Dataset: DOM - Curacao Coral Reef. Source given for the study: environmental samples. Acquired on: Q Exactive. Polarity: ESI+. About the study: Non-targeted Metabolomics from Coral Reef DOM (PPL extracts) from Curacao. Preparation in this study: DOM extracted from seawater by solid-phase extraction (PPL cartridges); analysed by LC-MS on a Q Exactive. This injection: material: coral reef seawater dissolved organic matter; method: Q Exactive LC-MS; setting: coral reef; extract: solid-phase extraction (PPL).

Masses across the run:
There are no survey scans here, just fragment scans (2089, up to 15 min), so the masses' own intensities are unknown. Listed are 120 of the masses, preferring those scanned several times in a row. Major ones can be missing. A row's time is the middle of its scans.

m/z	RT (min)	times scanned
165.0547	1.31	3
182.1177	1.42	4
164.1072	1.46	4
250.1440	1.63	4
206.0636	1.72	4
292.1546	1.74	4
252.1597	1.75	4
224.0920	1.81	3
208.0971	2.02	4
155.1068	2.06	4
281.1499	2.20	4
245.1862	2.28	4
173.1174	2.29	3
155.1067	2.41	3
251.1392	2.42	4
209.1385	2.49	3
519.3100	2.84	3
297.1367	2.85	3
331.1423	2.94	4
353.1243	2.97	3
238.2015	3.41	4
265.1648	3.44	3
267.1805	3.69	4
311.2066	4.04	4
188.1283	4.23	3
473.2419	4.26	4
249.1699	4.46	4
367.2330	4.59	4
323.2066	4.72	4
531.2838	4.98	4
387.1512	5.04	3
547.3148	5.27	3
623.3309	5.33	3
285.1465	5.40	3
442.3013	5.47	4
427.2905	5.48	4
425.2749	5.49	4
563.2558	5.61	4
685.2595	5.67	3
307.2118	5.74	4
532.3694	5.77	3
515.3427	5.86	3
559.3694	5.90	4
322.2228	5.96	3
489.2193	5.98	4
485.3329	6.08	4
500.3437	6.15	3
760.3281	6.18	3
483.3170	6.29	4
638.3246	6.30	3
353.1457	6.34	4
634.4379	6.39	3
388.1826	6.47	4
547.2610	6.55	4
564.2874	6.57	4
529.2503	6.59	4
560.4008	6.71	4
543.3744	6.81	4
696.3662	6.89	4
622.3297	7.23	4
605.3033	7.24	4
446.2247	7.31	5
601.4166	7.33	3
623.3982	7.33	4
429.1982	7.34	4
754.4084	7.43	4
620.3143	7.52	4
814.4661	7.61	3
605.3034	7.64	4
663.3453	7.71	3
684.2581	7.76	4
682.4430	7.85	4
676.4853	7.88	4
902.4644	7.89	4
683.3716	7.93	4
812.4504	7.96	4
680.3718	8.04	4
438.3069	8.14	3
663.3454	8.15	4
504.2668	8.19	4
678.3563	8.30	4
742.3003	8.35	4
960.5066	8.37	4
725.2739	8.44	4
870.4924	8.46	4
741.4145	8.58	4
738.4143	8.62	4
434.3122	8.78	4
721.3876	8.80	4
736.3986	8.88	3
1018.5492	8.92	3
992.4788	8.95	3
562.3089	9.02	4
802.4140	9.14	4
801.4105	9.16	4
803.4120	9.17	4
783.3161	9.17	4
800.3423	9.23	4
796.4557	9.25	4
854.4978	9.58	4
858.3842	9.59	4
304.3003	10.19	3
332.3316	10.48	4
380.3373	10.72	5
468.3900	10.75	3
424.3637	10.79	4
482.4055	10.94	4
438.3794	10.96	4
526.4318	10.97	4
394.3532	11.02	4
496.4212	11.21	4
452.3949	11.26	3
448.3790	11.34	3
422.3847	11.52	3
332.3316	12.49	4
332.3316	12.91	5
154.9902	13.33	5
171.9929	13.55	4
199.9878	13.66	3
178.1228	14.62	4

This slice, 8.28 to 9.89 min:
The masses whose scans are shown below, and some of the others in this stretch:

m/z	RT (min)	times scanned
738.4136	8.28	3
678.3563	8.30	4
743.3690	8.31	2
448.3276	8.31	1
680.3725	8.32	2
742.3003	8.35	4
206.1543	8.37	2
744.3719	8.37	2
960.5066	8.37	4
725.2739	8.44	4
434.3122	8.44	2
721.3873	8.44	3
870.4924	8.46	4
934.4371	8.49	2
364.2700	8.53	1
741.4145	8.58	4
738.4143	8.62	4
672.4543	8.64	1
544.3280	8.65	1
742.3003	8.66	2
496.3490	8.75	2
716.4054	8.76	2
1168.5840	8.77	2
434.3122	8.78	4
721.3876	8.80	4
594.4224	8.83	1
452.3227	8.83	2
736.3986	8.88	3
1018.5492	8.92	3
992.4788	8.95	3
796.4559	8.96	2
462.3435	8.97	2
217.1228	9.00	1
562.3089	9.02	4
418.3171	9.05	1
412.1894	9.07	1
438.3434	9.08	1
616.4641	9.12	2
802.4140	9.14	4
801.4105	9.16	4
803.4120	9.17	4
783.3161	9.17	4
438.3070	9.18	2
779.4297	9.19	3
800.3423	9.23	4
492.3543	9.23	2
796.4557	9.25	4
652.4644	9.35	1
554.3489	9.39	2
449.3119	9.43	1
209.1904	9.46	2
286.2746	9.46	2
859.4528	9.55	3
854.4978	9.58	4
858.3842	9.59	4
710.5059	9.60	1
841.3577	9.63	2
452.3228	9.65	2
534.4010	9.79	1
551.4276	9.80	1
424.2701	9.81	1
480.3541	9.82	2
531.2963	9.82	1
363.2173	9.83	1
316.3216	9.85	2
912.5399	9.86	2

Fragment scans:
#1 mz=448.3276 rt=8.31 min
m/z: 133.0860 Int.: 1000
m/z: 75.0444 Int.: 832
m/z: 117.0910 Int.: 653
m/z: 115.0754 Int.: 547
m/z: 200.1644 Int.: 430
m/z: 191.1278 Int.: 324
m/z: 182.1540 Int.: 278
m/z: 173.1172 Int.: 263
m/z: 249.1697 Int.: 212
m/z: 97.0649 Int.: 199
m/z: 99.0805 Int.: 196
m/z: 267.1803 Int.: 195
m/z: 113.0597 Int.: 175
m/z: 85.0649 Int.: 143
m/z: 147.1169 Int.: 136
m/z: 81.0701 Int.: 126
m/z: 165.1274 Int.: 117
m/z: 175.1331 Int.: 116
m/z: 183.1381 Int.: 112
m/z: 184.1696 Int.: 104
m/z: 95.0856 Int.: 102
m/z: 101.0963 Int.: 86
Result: Ion formula C23H46NO7+; adduct and structure open. (p = 0.98).
Assigned peaks:
  75.0444 C3H7O2+
  81.0701 C6H9+
  85.0649 C5H9O+
  95.0856 C7H11+
  97.0649 C6H9O+
  99.0805 C6H11O+
  101.0963 C6H13O+
  113.0597 C6H9O2+
  115.0754 C6H11O2+
  117.0910 C6H13O2+
  133.0860 C6H13O3+
  147.1169 C11H15+
  165.1274 C11H17O+
  173.1172 C9H17O3+
  175.1331 C9H19O3+
  182.1540 C11H20NO+
  183.1381 C11H19O2+
  184.1696 C11H22NO+
  191.1278 C9H19O4+
  200.1644 C11H22NO2+
  249.1697 C12H25O5+
  267.1803 C12H27O6+

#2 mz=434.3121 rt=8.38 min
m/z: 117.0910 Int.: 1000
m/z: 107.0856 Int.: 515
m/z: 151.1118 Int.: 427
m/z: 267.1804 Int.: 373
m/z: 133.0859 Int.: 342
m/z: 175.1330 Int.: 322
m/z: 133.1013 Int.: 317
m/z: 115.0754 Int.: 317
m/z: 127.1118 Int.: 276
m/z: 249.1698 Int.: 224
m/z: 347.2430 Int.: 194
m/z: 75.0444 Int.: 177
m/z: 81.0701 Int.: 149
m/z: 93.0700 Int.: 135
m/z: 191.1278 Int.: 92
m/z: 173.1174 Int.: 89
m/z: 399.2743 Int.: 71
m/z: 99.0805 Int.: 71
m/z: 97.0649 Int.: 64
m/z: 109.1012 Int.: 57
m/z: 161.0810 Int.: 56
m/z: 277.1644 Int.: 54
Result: Ion C22H44NO7+, likely [M+NH4]+ of C22H40O7; structure open. (p = 0.97).
Assigned peaks:
  75.0444 C3H7O2+
  81.0701 C6H9+
  93.0700 C7H9+
  97.0649 C6H9O+
  99.0805 C6H11O+
  107.0856 C8H11+
  109.1012 C8H13+
  115.0754 C6H11O2+
  117.0910 C6H13O2+
  127.1118 C8H15O+
  133.0859 C6H13O3+
  133.1013 C10H13+
  151.1118 C10H15O+
  161.0810 C7H13O4+
  173.1174 C9H17O3+
  175.1330 C9H19O3+
  191.1278 C9H19O4+
  249.1698 C12H25O5+
  267.1804 C12H27O6+
  277.1644 C13H25O6+
  347.2430 C18H35O6+ (loss of C4H9NO)
  399.2743 C22H39O6+ (loss of H2O + NH3)

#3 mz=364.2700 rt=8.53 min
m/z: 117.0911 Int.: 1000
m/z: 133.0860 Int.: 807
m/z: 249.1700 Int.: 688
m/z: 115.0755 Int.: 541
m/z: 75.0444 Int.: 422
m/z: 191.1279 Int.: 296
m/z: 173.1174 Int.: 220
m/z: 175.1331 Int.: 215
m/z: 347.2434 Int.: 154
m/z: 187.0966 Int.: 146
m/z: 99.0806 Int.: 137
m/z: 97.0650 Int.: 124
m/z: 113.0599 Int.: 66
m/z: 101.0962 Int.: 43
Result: Ion C18H38NO6+, likely [M+NH4]+ of C18H34O6; structure open. (p = 0.99).
Assigned peaks:
  75.0444 C3H7O2+
  97.0650 C6H9O+
  99.0806 C6H11O+
  101.0962 C6H13O+
  113.0599 C6H9O2+
  115.0755 C6H11O2+
  117.0911 C6H13O2+
  133.0860 C6H13O3+
  173.1174 C9H17O3+
  175.1331 C9H19O3+
  187.0966 C9H15O4+
  191.1279 C9H19O4+
  249.1700 C12H25O5+
  347.2434 C18H35O6+ (loss of NH3)

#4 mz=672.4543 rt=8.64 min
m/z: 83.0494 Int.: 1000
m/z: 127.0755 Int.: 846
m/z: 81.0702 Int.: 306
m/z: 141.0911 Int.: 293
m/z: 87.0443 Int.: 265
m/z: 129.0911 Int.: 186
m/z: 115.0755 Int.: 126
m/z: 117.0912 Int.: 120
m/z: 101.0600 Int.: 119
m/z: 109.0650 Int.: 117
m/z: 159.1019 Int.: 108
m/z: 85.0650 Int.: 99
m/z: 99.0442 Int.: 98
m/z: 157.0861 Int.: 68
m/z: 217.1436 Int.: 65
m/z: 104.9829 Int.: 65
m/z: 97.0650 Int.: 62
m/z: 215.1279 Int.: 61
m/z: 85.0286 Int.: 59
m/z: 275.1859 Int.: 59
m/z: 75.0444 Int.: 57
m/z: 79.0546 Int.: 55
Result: Ion C32H66NO13+, likely [M+NH4]+ of C32H62O13; structure open. (p = 0.95). Likely class: Organooxygen compounds.
Assigned peaks:
  75.0444 C3H7O2+
  79.0546 C6H7+
  81.0702 C6H9+
  83.0494 C5H7O+
  85.0286 C4H5O2+
  85.0650 C5H9O+
  87.0443 C4H7O2+
  97.0650 C6H9O+
  99.0442 C5H7O2+
  101.0600 C5H9O2+
  109.0650 C7H9O+
  115.0755 C6H11O2+
  117.0912 C6H13O2+
  127.0755 C7H11O2+
  129.0911 C7H13O2+
  141.0911 C8H13O2+
  157.0861 C8H13O3+
  159.1019 C8H15O3+
  215.1279 C11H19O4+
  217.1436 C11H21O4+
  275.1859 C14H27O5+

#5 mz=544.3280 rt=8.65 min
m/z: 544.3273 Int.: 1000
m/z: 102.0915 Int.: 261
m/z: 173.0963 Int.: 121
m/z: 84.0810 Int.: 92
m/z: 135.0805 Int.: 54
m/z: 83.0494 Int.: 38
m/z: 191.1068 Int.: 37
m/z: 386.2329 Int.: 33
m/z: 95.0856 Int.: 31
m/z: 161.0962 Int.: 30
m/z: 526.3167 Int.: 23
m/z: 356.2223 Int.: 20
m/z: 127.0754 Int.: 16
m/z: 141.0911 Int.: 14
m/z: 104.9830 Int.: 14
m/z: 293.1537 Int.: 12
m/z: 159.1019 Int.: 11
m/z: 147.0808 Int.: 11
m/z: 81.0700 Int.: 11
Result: Ion formula C31H46NO7+; adduct and structure open. (p = 0.99).
Assigned peaks:
  81.0700 C6H9+
  83.0494 C5H7O+
  84.0810 C5H10N+
  95.0856 C7H11+
  102.0915 C5H12NO+
  127.0754 C7H11O2+
  135.0805 C9H11O+
  141.0911 C8H13O2+
  147.0808 C10H11O+
  159.1019 C8H15O3+
  161.0962 C11H13O+
  173.0963 C12H13O+
  191.1068 C12H15O2+
  293.1537 C20H21O2+
  356.2223 C22H30NO3+
  386.2329 C23H32NO4+
  526.3167 C31H44NO6+ (loss of H2O)
  544.3273 C31H46NO7+ precursor

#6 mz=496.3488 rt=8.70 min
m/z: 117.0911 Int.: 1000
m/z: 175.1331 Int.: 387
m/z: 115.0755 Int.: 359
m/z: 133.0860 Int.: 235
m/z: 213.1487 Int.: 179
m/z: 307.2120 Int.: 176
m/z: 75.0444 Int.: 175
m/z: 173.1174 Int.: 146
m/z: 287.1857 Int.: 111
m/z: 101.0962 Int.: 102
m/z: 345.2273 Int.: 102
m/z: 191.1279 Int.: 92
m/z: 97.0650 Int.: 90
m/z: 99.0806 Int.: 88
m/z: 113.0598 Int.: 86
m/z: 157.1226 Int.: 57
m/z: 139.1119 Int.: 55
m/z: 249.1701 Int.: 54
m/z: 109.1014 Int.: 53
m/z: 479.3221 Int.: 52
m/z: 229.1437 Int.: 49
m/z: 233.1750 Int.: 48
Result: Ion C24H50NO9+, likely [M+NH4]+ of C24H46O9; structure open. (p = 0.98).
Assigned peaks:
  75.0444 C3H7O2+
  97.0650 C6H9O+
  99.0806 C6H11O+
  101.0962 C6H13O+
  109.1014 C8H13+
  113.0598 C6H9O2+
  115.0755 C6H11O2+
  117.0911 C6H13O2+
  133.0860 C6H13O3+
  139.1119 C9H15O+
  157.1226 C9H17O2+
  173.1174 C9H17O3+
  175.1331 C9H19O3+
  191.1279 C9H19O4+
  213.1487 C12H21O3+
  229.1437 C12H21O4+
  233.1750 C12H25O4+
  249.1701 C12H25O5+
  307.2120 C15H31O6+
  479.3221 C24H47O9+ (loss of NH3)

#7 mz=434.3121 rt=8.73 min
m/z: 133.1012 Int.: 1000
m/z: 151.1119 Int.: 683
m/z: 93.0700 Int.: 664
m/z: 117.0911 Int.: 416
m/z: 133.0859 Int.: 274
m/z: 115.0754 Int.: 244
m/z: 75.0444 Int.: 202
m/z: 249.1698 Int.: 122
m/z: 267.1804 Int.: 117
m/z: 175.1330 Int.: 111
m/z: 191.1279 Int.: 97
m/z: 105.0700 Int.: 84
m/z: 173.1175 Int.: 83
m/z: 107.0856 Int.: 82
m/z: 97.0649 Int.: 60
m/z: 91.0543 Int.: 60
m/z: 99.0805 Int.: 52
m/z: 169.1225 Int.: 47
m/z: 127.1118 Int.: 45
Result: Ion C22H44NO7+, likely [M+NH4]+ of C22H40O7; structure open. (p = 0.99).
Assigned peaks:
  75.0444 C3H7O2+
  91.0543 C7H7+
  93.0700 C7H9+
  97.0649 C6H9O+
  99.0805 C6H11O+
  105.0700 C8H9+
  107.0856 C8H11+
  115.0754 C6H11O2+
  117.0911 C6H13O2+
  127.1118 C8H15O+
  133.0859 C6H13O3+
  133.1012 C10H13+
  151.1119 C10H15O+
  169.1225 C10H17O2+
  173.1175 C9H17O3+
  175.1330 C9H19O3+
  191.1279 C9H19O4+
  249.1698 C12H25O5+
  267.1804 C12H27O6+

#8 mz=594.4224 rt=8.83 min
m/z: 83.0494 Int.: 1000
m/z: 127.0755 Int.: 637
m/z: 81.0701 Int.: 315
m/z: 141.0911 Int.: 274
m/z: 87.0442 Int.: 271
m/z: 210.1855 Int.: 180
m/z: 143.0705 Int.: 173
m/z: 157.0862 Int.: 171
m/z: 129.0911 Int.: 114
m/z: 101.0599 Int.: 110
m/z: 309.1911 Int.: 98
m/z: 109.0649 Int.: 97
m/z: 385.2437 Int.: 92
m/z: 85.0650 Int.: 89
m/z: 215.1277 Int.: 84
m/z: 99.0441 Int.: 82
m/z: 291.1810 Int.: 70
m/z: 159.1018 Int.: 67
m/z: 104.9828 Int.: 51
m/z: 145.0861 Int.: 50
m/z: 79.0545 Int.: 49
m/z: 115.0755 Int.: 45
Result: Ion formula C30H60NO10+; adduct and structure open. (p = 0.90).
Assigned peaks:
  79.0545 C6H7+
  81.0701 C6H9+
  83.0494 C5H7O+
  85.0650 C5H9O+
  87.0442 C4H7O2+
  99.0441 C5H7O2+
  101.0599 C5H9O2+
  104.9828 C2HO5+
  109.0649 C7H9O+
  115.0755 C6H11O2+
  127.0755 C7H11O2+
  129.0911 C7H13O2+
  141.0911 C8H13O2+
  143.0705 C7H11O3+
  145.0861 C7H13O3+
  157.0862 C8H13O3+
  159.1018 C8H15O3+
  210.1855 C13H24NO+
  215.1277 C11H19O4+
  291.1810 C14H27O6+
  309.1911 C14H29O7+
  385.2437 C17H37O9+

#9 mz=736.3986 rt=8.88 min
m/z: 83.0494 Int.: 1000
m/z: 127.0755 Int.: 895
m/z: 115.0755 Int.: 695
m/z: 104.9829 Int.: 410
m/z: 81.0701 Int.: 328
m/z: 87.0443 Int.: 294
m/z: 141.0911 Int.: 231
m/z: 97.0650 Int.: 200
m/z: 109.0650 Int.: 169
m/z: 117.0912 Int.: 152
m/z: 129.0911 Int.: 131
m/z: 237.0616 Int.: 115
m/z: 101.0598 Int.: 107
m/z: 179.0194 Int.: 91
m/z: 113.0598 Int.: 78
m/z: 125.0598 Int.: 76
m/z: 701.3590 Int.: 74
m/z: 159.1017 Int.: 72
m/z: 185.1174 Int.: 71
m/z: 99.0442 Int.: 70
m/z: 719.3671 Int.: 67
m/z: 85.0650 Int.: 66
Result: Fragments with one fitting formula: 159.1017 C8H15O3+, 141.0911 C8H13O2+, 129.0911 C7H13O2+, 127.0755 C7H11O2+, 125.0598 C7H9O2+, 117.0912 C6H13O2+, 115.0755 C6H11O2+, 113.0598 C6H9O2+, 109.0650 C7H9O+, 101.0598 C5H9O2+, 99.0442 C5H7O2+, 97.0650 C6H9O+, 87.0443 C4H7O2+, 85.0650 C5H9O+, 83.0494 C5H7O+, 81.0701 C6H9+.

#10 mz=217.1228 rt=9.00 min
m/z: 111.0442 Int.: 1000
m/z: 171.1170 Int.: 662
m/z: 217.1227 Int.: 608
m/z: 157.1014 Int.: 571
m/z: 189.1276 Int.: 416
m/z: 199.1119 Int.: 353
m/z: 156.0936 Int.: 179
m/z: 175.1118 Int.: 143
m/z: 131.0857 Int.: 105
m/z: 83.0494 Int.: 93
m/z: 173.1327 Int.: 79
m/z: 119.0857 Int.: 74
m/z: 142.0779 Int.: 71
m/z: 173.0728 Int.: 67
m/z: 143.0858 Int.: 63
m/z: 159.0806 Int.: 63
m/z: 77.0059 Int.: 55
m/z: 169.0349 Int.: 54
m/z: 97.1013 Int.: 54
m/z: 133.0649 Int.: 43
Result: Ion formula C14H17O2+; adduct and structure open. (p = 1.00).
Assigned peaks:
  83.0494 C5H7O+
  97.1013 C7H13+
  111.0442 C6H7O2+
  119.0857 C9H11+ (loss of C5H6O2)
  131.0857 C10H11+ (loss of C4H6O2)
  133.0649 C9H9O+ (loss of C5H8O)
  143.0858 C11H11+ (loss of C3H6O2)
  156.0936 C12H12+•
  157.1014 C12H13+ (loss of C2H4O2)
  159.0806 C11H11O+ (loss of C3H6O)
  171.1170 C13H15+ (loss of CH2O2)
  173.1327 C13H17+ (loss of CO2)
  175.1118 C12H15O+ (loss of C2H2O)
  189.1276 C13H17O+ (loss of CO)
  199.1119 C14H15O+ (loss of H2O)
  217.1227 C14H17O2+ precursor

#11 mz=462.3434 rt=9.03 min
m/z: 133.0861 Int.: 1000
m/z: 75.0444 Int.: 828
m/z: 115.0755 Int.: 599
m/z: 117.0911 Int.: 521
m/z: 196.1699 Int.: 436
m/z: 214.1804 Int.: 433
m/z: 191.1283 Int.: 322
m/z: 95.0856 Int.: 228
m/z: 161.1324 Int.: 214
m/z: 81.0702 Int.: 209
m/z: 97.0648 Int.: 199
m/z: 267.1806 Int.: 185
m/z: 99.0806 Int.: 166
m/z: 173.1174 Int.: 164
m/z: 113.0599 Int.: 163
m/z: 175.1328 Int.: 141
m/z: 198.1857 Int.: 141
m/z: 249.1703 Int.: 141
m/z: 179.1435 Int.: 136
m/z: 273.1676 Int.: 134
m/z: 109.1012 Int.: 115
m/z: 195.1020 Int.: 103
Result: Ion formula C24H48NO7+; adduct and structure open. (p = 0.97).
Assigned peaks:
  75.0444 C3H7O2+
  81.0702 C6H9+
  95.0856 C7H11+
  97.0648 C6H9O+
  99.0806 C6H11O+
  109.1012 C8H13+
  113.0599 C6H9O2+
  115.0755 C6H11O2+
  117.0911 C6H13O2+
  161.1324 C12H17+
  173.1174 C9H17O3+
  175.1328 C9H19O3+
  179.1435 C12H19O+
  191.1283 C9H19O4+
  195.1020 C11H15O3+
  196.1699 C12H22NO+
  198.1857 C12H24NO+
  214.1804 C12H24NO2+
  249.1703 C12H25O5+
  267.1806 C12H27O6+

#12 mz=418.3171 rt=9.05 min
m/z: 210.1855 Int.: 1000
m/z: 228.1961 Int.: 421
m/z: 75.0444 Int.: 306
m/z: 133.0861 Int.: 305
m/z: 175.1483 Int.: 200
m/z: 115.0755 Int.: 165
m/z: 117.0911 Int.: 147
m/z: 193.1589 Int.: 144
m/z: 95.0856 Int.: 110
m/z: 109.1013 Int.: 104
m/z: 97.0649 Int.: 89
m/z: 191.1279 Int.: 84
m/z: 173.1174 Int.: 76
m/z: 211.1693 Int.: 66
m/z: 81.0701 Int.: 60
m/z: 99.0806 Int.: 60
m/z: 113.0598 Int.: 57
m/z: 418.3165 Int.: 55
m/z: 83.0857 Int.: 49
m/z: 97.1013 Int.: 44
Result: Ion formula C22H44NO6+; adduct and structure open. (p = 0.98).
Assigned peaks:
  75.0444 C3H7O2+
  81.0701 C6H9+
  83.0857 C6H11+
  95.0856 C7H11+
  97.0649 C6H9O+
  97.1013 C7H13+
  99.0806 C6H11O+
  109.1013 C8H13+
  113.0598 C6H9O2+
  115.0755 C6H11O2+
  117.0911 C6H13O2+
  173.1174 C9H17O3+
  175.1483 C13H19+
  191.1279 C9H19O4+
  193.1589 C13H21O+
  210.1855 C13H24NO+
  211.1693 C13H23O2+
  228.1961 C13H26NO2+
  418.3165 C22H44NO6+ precursor

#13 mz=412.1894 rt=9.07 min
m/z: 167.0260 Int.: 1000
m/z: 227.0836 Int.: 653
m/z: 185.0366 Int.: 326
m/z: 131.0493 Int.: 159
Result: Ion C21H31ClNO5+, likely [M+NH4]+ of C21H27ClO5; structure open. (p = 0.98).
Structure candidates for C21H27ClO5 [M+NH4]+, most likely first:
  CC(C)(c1ccc(OCC(O)CO)cc1)c1ccc(OCC(O)CCl)cc1, p=0.21
  not listed, p=0.79
Assigned peaks:
  131.0493 C9H7O+
  167.0260 C9H8ClO+
  185.0366 C9H10ClO2+
  227.0836 C12H16ClO2+

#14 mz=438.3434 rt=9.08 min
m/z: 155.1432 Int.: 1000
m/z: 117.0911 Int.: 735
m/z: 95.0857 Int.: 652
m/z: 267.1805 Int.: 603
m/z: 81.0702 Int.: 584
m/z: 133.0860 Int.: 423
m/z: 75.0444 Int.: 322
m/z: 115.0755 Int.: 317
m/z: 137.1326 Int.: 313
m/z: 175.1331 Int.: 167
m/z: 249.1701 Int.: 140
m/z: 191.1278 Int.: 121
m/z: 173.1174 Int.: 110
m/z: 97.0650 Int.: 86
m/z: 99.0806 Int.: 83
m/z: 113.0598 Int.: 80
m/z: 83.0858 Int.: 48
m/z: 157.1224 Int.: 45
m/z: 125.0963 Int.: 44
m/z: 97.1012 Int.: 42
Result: Ion C22H48NO7+, likely [M+NH4]+ of C22H44O7; structure open. (p = 0.97).
Assigned peaks:
  75.0444 C3H7O2+
  81.0702 C6H9+
  83.0858 C6H11+
  95.0857 C7H11+
  97.0650 C6H9O+
  97.1012 C7H13+
  99.0806 C6H11O+
  113.0598 C6H9O2+
  115.0755 C6H11O2+
  117.0911 C6H13O2+
  125.0963 C8H13O+
  133.0860 C6H13O3+
  137.1326 C10H17+
  155.1432 C10H19O+
  157.1224 C9H17O2+
  173.1174 C9H17O3+
  175.1331 C9H19O3+
  191.1278 C9H19O4+
  249.1701 C12H25O5+
  267.1805 C12H27O6+

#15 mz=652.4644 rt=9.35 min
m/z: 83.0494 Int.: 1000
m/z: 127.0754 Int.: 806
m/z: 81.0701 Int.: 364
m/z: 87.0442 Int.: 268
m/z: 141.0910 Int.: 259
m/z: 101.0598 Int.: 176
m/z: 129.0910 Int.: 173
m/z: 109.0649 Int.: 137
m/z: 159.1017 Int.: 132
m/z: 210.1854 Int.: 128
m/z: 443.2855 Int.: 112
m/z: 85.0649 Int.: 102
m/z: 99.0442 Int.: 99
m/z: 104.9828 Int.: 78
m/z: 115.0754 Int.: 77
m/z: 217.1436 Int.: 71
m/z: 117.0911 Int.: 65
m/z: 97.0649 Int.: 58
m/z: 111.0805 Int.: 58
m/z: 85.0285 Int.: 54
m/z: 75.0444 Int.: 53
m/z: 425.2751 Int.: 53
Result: Candidate ion formulas, none certain: C33H66NO11+ 0.55. The first would be C33H62O11 as [M+NH4]+. Under C33H66NO11+: fragments: 443.2855 C20H43O10+, 425.2751 C20H41O9+, 217.1436 C11H21O4+, 210.1854 C13H24NO+, 159.1017 C8H15O3+, 141.0910 C8H13O2+, 129.0910 C7H13O2+, 127.0754 C7H11O2+, 117.0911 C6H13O2+, 115.0754 C6H11O2+, 111.0805 C7H11O+, 109.0649 C7H9O+, 104.9828 C2HO5+, 101.0598 C5H9O2+, 99.0442 C5H7O2+, 97.0649 C6H9O+, 87.0442 C4H7O2+, 85.0649 C5H9O+, 85.0285 C4H5O2+, 83.0494 C5H7O+, 81.0701 C6H9+, 75.0444 C3H7O2+.

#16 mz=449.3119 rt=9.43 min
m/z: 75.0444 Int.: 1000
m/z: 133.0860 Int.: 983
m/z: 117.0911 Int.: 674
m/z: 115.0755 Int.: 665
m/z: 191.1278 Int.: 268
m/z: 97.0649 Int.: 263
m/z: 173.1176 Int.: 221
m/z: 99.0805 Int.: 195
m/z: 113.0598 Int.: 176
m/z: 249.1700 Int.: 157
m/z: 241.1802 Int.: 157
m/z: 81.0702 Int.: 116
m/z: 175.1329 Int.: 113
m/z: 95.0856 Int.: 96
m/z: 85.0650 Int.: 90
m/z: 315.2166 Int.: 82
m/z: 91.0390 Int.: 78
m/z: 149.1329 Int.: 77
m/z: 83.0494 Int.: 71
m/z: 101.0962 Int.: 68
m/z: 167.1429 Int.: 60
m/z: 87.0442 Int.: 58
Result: Tentative composition C23H45O8+. Another ion of the same compound would help confirm this. (p = 0.74).
Assigned peaks:
  75.0444 C3H7O2+
  81.0702 C6H9+
  83.0494 C5H7O+
  85.0650 C5H9O+
  87.0442 C4H7O2+
  91.0390 C3H7O3+
  95.0856 C7H11+
  97.0649 C6H9O+
  99.0805 C6H11O+
  101.0962 C6H13O+
  113.0598 C6H9O2+
  115.0755 C6H11O2+
  117.0911 C6H13O2+
  133.0860 C6H13O3+
  149.1329 C11H17+
  167.1429 C11H19O+
  173.1176 C9H17O3+
  175.1329 C9H19O3+
  191.1278 C9H19O4+
  241.1802 C14H25O3+
  249.1700 C12H25O5+
  315.2166 C17H31O5+

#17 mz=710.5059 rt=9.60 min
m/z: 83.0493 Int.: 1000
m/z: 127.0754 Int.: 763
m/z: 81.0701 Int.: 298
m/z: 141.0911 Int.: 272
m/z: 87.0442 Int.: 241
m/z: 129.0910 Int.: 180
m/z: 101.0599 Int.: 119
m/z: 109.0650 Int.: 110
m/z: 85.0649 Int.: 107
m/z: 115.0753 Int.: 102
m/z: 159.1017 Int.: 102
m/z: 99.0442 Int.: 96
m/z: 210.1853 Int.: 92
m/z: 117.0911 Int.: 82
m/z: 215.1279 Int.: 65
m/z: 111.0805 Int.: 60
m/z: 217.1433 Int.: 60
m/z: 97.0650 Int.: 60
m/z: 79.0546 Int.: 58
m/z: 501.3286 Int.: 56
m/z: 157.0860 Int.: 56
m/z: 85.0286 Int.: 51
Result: Candidate ion formulas, none certain: C36H72NO12+ 0.67. The first would be C36H68O12 as [M+NH4]+. Under C36H72NO12+: fragment formulas: 501.3286 C23H49O11+, 217.1433 C11H21O4+, 215.1279 C11H19O4+, 210.1853 C13H24NO+, 159.1017 C8H15O3+, 157.0860 C8H13O3+, 141.0911 C8H13O2+, 129.0910 C7H13O2+, 127.0754 C7H11O2+, 117.0911 C6H13O2+, 115.0753 C6H11O2+, 111.0805 C7H11O+, 109.0650 C7H9O+, 101.0599 C5H9O2+, 99.0442 C5H7O2+, 97.0650 C6H9O+, 87.0442 C4H7O2+, 85.0649 C5H9O+, 85.0286 C4H5O2+, 83.0493 C5H7O+, 81.0701 C6H9+, 79.0546 C6H7+.

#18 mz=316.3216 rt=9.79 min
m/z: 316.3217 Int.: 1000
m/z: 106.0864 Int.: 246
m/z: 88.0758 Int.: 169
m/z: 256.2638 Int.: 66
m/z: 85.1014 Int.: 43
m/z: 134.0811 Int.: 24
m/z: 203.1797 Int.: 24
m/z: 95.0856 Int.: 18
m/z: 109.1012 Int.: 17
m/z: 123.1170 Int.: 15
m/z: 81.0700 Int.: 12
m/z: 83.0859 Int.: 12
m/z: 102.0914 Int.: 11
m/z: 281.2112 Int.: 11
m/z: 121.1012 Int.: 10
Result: Ion formula C19H42NO2+; adduct and structure open. (p = 1.00).
Assigned peaks:
  81.0700 C6H9+
  83.0859 C6H11+
  85.1014 C6H13+
  95.0856 C7H11+
  109.1012 C8H13+
  121.1012 C9H13+
  123.1170 C9H15+
  256.2638 C16H34NO+ (loss of C3H8O)
  316.3217 C19H42NO2+ precursor

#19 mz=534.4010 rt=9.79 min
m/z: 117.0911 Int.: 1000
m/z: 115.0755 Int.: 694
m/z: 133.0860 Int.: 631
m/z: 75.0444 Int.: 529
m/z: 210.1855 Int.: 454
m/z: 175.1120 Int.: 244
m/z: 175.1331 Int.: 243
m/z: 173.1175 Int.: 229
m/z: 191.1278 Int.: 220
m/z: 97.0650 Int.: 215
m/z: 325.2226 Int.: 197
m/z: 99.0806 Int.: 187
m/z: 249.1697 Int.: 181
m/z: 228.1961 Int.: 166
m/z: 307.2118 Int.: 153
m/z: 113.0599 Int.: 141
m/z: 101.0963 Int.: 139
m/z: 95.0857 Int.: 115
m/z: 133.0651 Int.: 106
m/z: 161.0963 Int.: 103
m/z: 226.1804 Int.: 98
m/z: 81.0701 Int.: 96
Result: Ion formula C28H56NO8+; adduct and structure open. (p = 0.95).
Assigned peaks:
  75.0444 C3H7O2+
  81.0701 C6H9+
  95.0857 C7H11+
  97.0650 C6H9O+
  99.0806 C6H11O+
  101.0963 C6H13O+
  113.0599 C6H9O2+
  115.0755 C6H11O2+
  117.0911 C6H13O2+
  133.0651 C9H9O+
  161.0963 C11H13O+
  173.1175 C9H17O3+
  175.1120 C12H15O+
  175.1331 C9H19O3+
  191.1278 C9H19O4+
  210.1855 C13H24NO+
  226.1804 C13H24NO2+
  228.1961 C13H26NO2+
  249.1697 C12H25O5+
  307.2118 C15H31O6+
  325.2226 C15H33O7+

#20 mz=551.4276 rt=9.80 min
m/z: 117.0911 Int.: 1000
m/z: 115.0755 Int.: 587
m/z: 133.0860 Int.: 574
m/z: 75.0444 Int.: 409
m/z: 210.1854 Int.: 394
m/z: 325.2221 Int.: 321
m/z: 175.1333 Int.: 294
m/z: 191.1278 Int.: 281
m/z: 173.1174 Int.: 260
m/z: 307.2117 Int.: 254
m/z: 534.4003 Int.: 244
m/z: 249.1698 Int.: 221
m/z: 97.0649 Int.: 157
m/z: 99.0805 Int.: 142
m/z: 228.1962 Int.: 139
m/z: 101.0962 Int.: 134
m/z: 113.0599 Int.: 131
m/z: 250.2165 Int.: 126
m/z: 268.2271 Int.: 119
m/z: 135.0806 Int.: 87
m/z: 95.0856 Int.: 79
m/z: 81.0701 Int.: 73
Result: Ion C28H59N2O8+, likely [M+NH4]+ of C28H55NO8; structure open. (p = 0.84).
Assigned peaks:
  75.0444 C3H7O2+
  81.0701 C6H9+
  95.0856 C7H11+
  97.0649 C6H9O+
  99.0805 C6H11O+
  101.0962 C6H13O+
  113.0599 C6H9O2+
  115.0755 C6H11O2+
  117.0911 C6H13O2+
  135.0806 C9H11O+
  173.1174 C9H17O3+
  175.1333 C9H19O3+
  191.1278 C9H19O4+
  210.1854 C13H24NO+
  228.1962 C13H26NO2+
  249.1698 C12H25O5+
  250.2165 C16H28NO+
  268.2271 C16H30NO2+
  307.2117 C15H31O6+
  325.2221 C15H33O7+
  534.4003 C28H56NO8+ (loss of NH3)

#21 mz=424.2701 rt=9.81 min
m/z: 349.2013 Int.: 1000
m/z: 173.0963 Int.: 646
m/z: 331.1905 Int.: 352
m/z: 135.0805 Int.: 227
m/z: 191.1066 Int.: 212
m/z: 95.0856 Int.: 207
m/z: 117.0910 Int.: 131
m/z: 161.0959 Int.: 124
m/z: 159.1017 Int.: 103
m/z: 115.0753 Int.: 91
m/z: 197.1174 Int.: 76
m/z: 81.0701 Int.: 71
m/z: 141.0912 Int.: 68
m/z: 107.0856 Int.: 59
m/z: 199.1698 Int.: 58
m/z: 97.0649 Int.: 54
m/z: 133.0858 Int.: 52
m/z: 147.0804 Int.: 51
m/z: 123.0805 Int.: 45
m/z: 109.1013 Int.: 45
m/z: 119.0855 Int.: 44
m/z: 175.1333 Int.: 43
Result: Ion formula C23H38NO6+; adduct and structure open. (p = 0.98).
Assigned peaks:
  81.0701 C6H9+
  95.0856 C7H11+
  97.0649 C6H9O+
  107.0856 C8H11+
  109.1013 C8H13+
  115.0753 C6H11O2+
  117.0910 C6H13O2+
  119.0855 C9H11+
  123.0805 C8H11O+
  135.0805 C9H11O+
  141.0912 C8H13O2+
  147.0804 C10H11O+
  159.1017 C8H15O3+
  161.0959 C11H13O+
  173.0963 C12H13O+
  175.1333 C9H19O3+
  191.1066 C12H15O2+
  197.1174 C11H17O3+
  199.1698 C12H23O2+
  331.1905 C20H27O4+
  349.2013 C20H29O5+ (loss of C3H9NO)

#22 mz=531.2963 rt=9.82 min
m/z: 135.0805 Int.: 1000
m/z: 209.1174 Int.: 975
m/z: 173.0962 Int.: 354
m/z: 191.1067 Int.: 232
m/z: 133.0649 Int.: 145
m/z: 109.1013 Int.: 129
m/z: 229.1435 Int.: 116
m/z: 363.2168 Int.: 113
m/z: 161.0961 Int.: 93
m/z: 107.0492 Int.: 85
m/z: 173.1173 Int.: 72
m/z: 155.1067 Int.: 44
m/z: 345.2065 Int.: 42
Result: Ion formula C30H43O8+; adduct and structure open. (p = 0.99).
Assigned peaks:
  107.0492 C7H7O+
  109.1013 C8H13+
  133.0649 C9H9O+
  135.0805 C9H11O+
  155.1067 C9H15O2+
  161.0961 C11H13O+
  173.0962 C12H13O+
  173.1173 C9H17O3+
  191.1067 C12H15O2+
  209.1174 C12H17O3+
  229.1435 C12H21O4+
  345.2065 C21H29O4+
  363.2168 C21H31O5+

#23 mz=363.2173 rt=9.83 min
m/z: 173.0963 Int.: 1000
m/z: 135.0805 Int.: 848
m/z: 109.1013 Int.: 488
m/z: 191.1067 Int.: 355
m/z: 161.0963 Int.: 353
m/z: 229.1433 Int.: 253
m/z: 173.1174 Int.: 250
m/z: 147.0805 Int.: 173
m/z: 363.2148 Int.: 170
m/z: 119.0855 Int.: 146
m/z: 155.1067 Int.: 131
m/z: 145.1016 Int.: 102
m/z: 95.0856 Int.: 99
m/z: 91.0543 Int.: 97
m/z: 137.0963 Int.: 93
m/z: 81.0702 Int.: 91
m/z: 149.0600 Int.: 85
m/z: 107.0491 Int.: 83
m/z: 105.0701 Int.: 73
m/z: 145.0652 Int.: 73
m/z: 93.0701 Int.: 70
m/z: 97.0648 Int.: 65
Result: Ion formula C21H31O5+; adduct and structure open. (p = 1.00).
Assigned peaks:
  81.0702 C6H9+
  91.0543 C7H7+
  93.0701 C7H9+
  95.0856 C7H11+
  97.0648 C6H9O+
  105.0701 C8H9+
  107.0491 C7H7O+
  109.1013 C8H13+
  119.0855 C9H11+
  135.0805 C9H11O+
  137.0963 C9H13O+
  145.0652 C10H9O+
  145.1016 C11H13+
  147.0805 C10H11O+
  149.0600 C9H9O2+
  155.1067 C9H15O2+
  161.0963 C11H13O+
  173.0963 C12H13O+
  173.1174 C9H17O3+
  191.1067 C12H15O2+
  229.1433 C12H21O4+
  363.2148 C21H31O5+ precursor

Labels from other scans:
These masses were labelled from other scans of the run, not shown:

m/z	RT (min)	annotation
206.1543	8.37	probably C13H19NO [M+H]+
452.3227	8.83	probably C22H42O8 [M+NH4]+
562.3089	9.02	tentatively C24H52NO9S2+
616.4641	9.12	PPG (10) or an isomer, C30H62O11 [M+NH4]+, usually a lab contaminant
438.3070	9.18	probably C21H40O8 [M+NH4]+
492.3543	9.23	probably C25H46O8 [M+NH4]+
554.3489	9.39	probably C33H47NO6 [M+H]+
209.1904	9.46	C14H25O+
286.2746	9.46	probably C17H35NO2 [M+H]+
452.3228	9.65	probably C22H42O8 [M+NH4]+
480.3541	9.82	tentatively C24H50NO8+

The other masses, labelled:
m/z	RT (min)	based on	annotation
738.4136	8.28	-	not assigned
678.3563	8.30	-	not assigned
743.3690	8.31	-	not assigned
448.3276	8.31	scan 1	C23H46NO7+
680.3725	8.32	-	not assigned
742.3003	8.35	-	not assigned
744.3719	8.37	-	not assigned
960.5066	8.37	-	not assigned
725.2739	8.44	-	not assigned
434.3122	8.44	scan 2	probably C22H40O7 [M+NH4]+
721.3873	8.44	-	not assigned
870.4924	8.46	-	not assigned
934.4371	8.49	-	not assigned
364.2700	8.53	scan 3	probably C18H34O6 [M+NH4]+
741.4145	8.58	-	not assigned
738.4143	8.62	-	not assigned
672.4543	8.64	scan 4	probably C32H62O13 [M+NH4]+
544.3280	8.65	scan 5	C31H46NO7+
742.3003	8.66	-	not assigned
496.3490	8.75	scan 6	probably C24H46O9 [M+NH4]+
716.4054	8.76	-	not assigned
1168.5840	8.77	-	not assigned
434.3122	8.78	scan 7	probably C22H40O7 [M+NH4]+
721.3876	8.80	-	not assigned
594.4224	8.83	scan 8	C30H60NO10+
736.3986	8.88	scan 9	not assigned
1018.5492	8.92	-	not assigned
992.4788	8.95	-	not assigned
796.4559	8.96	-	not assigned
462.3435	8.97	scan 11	C24H48NO7+
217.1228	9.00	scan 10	C14H17O2+
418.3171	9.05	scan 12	C22H44NO6+
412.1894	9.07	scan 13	probably C21H27ClO5 [M+NH4]+
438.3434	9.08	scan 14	probably C22H44O7 [M+NH4]+
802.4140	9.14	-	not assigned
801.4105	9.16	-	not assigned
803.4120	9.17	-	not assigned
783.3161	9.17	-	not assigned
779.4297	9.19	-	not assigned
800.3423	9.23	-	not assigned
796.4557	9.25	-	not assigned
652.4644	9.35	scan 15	not assigned
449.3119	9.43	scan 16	tentatively C23H45O8+
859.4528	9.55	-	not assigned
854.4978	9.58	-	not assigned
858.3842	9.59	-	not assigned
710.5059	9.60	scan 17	not assigned
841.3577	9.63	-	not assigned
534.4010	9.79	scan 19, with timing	probably [M+H]+ of the molecule that gives 551.4276 (C28H55NO8)
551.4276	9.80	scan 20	probably C28H55NO8 [M+NH4]+
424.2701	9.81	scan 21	C23H38NO6+
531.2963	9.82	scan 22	C30H43O8+
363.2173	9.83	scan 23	C21H31O5+
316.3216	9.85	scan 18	C19H42NO2+
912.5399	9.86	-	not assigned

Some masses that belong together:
- At 9.80 min, 2 masses probably come from one molecule, C28H55NO8: 551.4276 [M+NH4]+ and 534.4010 [M+H]+.